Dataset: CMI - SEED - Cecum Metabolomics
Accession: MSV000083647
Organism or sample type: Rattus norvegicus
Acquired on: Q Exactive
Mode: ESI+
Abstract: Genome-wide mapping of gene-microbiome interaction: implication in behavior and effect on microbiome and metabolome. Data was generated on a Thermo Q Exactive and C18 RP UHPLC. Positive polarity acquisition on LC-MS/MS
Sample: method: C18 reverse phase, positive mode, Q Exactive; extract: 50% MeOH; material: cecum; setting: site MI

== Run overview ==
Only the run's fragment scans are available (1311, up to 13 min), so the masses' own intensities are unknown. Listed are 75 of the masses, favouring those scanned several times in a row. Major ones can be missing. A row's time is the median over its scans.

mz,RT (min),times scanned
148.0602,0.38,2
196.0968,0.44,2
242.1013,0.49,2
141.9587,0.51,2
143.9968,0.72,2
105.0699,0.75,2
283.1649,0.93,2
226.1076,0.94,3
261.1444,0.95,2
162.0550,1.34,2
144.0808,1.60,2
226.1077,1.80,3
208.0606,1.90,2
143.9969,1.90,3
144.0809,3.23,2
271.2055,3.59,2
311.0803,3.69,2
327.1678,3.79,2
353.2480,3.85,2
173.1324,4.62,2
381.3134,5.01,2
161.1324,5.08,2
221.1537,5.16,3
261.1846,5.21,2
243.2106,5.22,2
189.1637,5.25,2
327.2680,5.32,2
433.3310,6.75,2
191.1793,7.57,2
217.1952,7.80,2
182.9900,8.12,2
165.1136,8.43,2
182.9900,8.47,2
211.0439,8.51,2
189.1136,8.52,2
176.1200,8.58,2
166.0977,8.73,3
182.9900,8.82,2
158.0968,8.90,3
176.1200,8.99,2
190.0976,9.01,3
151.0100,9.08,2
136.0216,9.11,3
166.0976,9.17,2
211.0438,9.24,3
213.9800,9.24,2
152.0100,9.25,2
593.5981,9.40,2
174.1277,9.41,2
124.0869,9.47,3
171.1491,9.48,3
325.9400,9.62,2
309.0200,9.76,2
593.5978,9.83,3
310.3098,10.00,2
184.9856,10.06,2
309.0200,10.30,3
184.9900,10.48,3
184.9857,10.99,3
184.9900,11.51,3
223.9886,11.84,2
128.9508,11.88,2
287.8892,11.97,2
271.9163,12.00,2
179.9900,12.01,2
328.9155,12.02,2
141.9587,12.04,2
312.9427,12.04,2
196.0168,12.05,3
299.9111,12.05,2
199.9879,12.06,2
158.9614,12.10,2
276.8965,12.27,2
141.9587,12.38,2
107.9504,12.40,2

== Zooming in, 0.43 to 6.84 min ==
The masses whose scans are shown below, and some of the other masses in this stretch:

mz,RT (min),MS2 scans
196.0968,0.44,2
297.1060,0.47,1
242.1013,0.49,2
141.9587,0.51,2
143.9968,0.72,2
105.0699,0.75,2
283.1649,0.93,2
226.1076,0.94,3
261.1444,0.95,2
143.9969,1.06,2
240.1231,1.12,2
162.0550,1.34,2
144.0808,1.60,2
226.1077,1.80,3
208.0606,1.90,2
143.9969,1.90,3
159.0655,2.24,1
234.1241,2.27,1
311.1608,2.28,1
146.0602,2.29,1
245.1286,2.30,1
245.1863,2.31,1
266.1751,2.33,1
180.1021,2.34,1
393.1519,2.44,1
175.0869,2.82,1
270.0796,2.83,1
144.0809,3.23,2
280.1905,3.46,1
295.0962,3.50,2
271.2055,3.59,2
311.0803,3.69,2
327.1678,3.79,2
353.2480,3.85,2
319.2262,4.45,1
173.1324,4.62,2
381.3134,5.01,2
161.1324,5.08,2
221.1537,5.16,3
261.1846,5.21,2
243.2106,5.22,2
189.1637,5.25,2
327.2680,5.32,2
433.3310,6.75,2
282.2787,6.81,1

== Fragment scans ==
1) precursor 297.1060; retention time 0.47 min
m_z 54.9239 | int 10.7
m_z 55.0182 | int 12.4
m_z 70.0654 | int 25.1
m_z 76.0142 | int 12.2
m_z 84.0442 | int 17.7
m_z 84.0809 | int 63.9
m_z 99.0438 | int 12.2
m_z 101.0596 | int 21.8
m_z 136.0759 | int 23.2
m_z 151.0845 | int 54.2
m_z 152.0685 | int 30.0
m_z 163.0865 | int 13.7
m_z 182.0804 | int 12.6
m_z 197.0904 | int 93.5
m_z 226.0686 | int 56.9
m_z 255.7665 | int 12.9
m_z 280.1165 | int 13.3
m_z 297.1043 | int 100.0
Tentative composition C11H18N2NaO6+. This ion alone may not settle the call. (p = 0.77).
Fragment ions:
  297.1043 precursor
  226.0686 C8H13NNaO5+ loss of C3H5NO
  197.0904 C7H14N2NaO3+
  182.0804 C9H12NO3+
  163.0865 C9H11N2O+
  152.0685 C6H11NNaO2+
  151.0845 C6H12N2NaO+
  136.0759 C8H10NO+
  101.0596 C5H9O2+
  99.0438 C5H7O2+
  84.0809 C5H10N+
  84.0442 C4H6NO+
  70.0654 C4H8N+
  55.0182 C3H3O+

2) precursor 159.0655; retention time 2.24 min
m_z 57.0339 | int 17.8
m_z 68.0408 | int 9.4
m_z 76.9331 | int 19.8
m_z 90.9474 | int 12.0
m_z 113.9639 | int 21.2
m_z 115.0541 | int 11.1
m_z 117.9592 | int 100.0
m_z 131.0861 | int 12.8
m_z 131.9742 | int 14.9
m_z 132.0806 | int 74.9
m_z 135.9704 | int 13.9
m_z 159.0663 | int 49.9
Likely inorganic or metal-containing ion. This scan alone may not settle the call. (p = 0.78)

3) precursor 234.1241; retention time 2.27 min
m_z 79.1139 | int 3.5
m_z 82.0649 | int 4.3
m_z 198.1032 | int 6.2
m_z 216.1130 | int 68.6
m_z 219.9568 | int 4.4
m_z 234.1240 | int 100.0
Tentative composition C12H16N3O2+. (p = 0.54).
Fragment ions:
  234.1240 precursor
  216.1130 C12H14N3O+ loss of H2O
  198.1032 C12H12N3+ loss of 2 H2O
  82.0649 C5H8N+

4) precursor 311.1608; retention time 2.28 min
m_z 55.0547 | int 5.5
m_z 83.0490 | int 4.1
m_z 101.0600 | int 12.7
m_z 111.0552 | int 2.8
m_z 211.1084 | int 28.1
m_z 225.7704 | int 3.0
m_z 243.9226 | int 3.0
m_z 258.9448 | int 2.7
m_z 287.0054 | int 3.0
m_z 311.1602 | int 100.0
Tentative composition C15H23N2O5+. This scan alone may not settle the call. (p = 0.70).
Fragment ions:
  311.1602 precursor
  211.1084 C10H15N2O3+
  111.0552 C5H7N2O+
  101.0600 C5H9O2+
  83.0490 C5H7O+
  55.0547 C4H7+

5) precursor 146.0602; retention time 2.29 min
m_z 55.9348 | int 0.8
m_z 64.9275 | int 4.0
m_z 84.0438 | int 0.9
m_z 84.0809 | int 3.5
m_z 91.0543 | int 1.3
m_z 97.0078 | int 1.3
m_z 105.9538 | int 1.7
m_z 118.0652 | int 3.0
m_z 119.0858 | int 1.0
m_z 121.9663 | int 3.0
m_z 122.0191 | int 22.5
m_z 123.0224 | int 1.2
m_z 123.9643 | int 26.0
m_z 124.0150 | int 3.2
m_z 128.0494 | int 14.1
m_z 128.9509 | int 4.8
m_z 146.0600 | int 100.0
Ion formula C9H8NO+; adduct and structure open.

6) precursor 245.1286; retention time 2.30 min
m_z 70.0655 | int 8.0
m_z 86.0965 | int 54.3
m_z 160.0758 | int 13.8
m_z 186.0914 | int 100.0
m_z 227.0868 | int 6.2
Tentative composition C14H17N2O2+. (p = 0.74).
Fragment ions:
  186.0914 C12H12NO+ loss of C2H5NO
  160.0758 C10H10NO+ loss of C4H7NO
  86.0965 C5H12N+
  70.0655 C4H8N+

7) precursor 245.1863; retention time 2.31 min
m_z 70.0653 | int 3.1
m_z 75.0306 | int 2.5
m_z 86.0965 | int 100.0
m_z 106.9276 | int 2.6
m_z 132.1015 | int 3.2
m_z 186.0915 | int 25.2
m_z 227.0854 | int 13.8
Ion C12H25N2O3+, likely [M+H]+ of C12H24N2O3; structure open. (p = 0.97). Class: Carboxylic acids and derivatives.
Fragment ions:
  86.0965 C5H12N+

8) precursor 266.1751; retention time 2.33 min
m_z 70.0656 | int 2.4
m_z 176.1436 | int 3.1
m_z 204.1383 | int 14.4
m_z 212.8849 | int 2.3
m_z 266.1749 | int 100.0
Ion C15H24NO3+, likely [M+H]+ of C15H23NO3; structure open. (p = 0.85).
Structure candidates for C15H23NO3 [M+H]+, most likely first:
  COCOCC1CCCC23CCCC2C=CC(=O)N13 (12%)
  C=CCN1CC2(OCCO2)C2CC1(C=C)CCC2O (4%)
  other (84%)
Fragment ions:
  266.1749 precursor
  204.1383 C13H18NO+ loss of C2H6O2
  176.1436 C12H18N+ loss of C3H6O3
  70.0656 C4H8N+

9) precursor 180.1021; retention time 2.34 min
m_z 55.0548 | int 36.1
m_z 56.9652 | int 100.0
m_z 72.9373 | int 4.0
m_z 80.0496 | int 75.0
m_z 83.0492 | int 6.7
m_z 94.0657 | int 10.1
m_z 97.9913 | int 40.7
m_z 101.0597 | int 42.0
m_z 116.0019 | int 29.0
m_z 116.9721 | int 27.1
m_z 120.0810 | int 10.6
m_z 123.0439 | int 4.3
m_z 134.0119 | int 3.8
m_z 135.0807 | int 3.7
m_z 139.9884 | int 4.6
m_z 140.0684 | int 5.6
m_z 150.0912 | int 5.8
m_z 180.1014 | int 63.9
Tentative composition C10H14NO2+.

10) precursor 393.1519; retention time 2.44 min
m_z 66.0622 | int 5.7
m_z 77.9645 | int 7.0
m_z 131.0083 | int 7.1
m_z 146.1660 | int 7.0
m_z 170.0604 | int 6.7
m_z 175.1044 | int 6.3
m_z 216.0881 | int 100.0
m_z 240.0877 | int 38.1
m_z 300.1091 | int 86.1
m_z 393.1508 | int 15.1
[M+H]+ of C16H20N6O6; best candidate, uncertain: COC(=O)NC(C(=O)OC)C(O)Cc1c(C)nc2n(C)c3nc[nH]c3c(=O)n12. (p = 0.63). Class: Carboxylic acids and derivatives.
Structure candidates for C16H20N6O6 [M+H]+, most likely first:
  COC(=O)NC(C(=O)OC)C(O)Cc1c(C)nc2n(C)c3nc[nH]c3c(=O)n12 (63%)
  COC(=O)NC(CC(O)c1c(C)nc2n(C)c3nc[nH]c3c(=O)n12)C(=O)OC (in silico) (3%)
  other (34%)
Fragment ions:
  393.1508 precursor
  300.1091 C14H14N5O3+ loss of C2H7NO3
  240.0877 C12H10N5O+
  216.0881 C10H10N5O+
  170.0604 C11H8NO+
  131.0083 C3H3N2O4+

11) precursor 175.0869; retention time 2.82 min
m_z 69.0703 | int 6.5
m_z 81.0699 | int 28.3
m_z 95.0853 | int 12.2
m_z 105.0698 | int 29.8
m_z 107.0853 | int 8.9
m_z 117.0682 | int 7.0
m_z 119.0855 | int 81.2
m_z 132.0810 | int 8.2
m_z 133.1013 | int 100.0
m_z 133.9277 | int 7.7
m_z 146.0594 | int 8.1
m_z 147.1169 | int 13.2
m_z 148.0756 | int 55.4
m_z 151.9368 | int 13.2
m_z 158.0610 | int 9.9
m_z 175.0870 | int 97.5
Tentative composition C10H11N2O+. May be an in-source fragment. (p = 0.64).
Fragment ions:
  175.0870 precursor
  158.0610 C10H8NO+ loss of NH3
  148.0756 C9H10NO+ loss of HCN
  146.0594 C9H8NO+ loss of CH3N
  132.0810 C9H10N+ loss of HNCO
  119.0855 C9H11+ loss of CN2O
  107.0853 C8H11+ loss of C2N2O
  105.0698 C8H9+ loss of C2H2N2O
  81.0699 C6H9+ loss of C4H2N2O

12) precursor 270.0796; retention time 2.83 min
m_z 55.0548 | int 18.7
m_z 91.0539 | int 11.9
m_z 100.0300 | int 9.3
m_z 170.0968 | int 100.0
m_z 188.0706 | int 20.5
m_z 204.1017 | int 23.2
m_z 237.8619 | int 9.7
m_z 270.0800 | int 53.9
Tentative formulas, best first: C12H16NO4S+, score 0.86. The first would be C12H15NO4S as [M+H]+. Under C12H16NO4S+: assigned product ions: 204.1017 C12H14NO2+, 188.0706 C11H10NO2+, 170.0968 C12H12N+, 91.0539 C7H7+, 55.0548 C4H7+.

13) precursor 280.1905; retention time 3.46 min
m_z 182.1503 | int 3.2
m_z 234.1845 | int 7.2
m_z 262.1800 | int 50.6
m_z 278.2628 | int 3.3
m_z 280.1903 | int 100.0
Ion C16H26NO3+, likely [M+H]+ of C16H25NO3; structure open. (p = 0.82).
Structure candidates for C16H25NO3 [M+H]+, most likely first:
  CC(C)C1C2C(=O)OC1C1(O)N(C)CC3CCC2C31C (6%)
  CC1CC(=O)C23CCCN4CCCC2(O)C4(O)CC3C1 (4%)
  other (90%)
Fragment ions:
  280.1903 precursor
  262.1800 C16H24NO2+ loss of H2O
  234.1845 C15H24NO+ loss of CH2O2

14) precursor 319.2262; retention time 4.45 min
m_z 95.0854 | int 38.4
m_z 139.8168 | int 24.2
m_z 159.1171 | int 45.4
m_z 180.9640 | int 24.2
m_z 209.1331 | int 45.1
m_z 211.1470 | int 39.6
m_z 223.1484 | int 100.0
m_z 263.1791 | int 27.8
Tentative composition C20H31O3+. (p = 0.82).
Fragment ions:
  223.1484 C17H19+
  159.1171 C12H15+
  95.0854 C7H11+

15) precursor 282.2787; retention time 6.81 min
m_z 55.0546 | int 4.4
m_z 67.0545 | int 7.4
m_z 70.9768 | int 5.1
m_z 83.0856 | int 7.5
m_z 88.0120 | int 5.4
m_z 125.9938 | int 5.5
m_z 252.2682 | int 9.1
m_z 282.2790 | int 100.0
Ion C18H36NO+, likely [M+H]+ of C18H35NO; structure open. (p = 0.89).
Fragment ions:
  282.2790 precursor
  252.2682 C17H34N+ loss of CH2O
  83.0856 C6H11+
  67.0545 C5H7+
  55.0546 C4H7+

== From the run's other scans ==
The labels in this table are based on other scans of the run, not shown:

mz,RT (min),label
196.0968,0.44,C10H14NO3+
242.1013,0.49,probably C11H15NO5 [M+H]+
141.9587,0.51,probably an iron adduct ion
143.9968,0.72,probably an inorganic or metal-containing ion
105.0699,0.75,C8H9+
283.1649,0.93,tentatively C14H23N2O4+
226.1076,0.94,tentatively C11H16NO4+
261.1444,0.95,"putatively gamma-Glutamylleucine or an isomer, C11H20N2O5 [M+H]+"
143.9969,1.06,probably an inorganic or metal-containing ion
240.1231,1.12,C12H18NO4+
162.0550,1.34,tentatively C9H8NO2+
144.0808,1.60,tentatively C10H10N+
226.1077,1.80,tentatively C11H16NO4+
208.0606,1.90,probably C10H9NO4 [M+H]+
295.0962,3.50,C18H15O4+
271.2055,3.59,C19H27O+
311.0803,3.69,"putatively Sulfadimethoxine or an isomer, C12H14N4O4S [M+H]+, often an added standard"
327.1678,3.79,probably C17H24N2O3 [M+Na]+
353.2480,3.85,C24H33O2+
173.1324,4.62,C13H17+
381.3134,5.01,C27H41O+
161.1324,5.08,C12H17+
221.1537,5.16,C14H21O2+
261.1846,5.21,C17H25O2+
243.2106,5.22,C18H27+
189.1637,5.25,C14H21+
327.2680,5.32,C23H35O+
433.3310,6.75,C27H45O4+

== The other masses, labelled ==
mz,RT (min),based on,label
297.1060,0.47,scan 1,tentatively C11H18N2NaO6+
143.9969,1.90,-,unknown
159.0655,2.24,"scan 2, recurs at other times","probably an inorganic or metal-containing ion (perhaps background, or a peak's tail)"
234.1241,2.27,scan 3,tentatively C12H16N3O2+
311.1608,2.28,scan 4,tentatively C15H23N2O5+
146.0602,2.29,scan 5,probably C9H8NO+
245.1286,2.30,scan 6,tentatively C14H17N2O2+
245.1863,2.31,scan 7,probably C12H24N2O3 [M+H]+
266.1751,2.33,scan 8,probably C15H23NO3 [M+H]+
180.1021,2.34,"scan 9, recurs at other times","tentatively C10H14NO2+ (perhaps background, or a peak's tail)"
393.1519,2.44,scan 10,"tentatively COC(=O)NC(C(=O)OC)C(O)Cc1c(C)nc2n(C)c3nc[nH]c3c(=O)n12, C16H20N6O6 [M+H]+"
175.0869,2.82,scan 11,tentatively C10H11N2O+
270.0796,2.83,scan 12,unknown
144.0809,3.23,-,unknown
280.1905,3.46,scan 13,probably C16H25NO3 [M+H]+
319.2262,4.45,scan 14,tentatively C20H31O3+
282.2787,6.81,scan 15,probably C18H35NO [M+H]+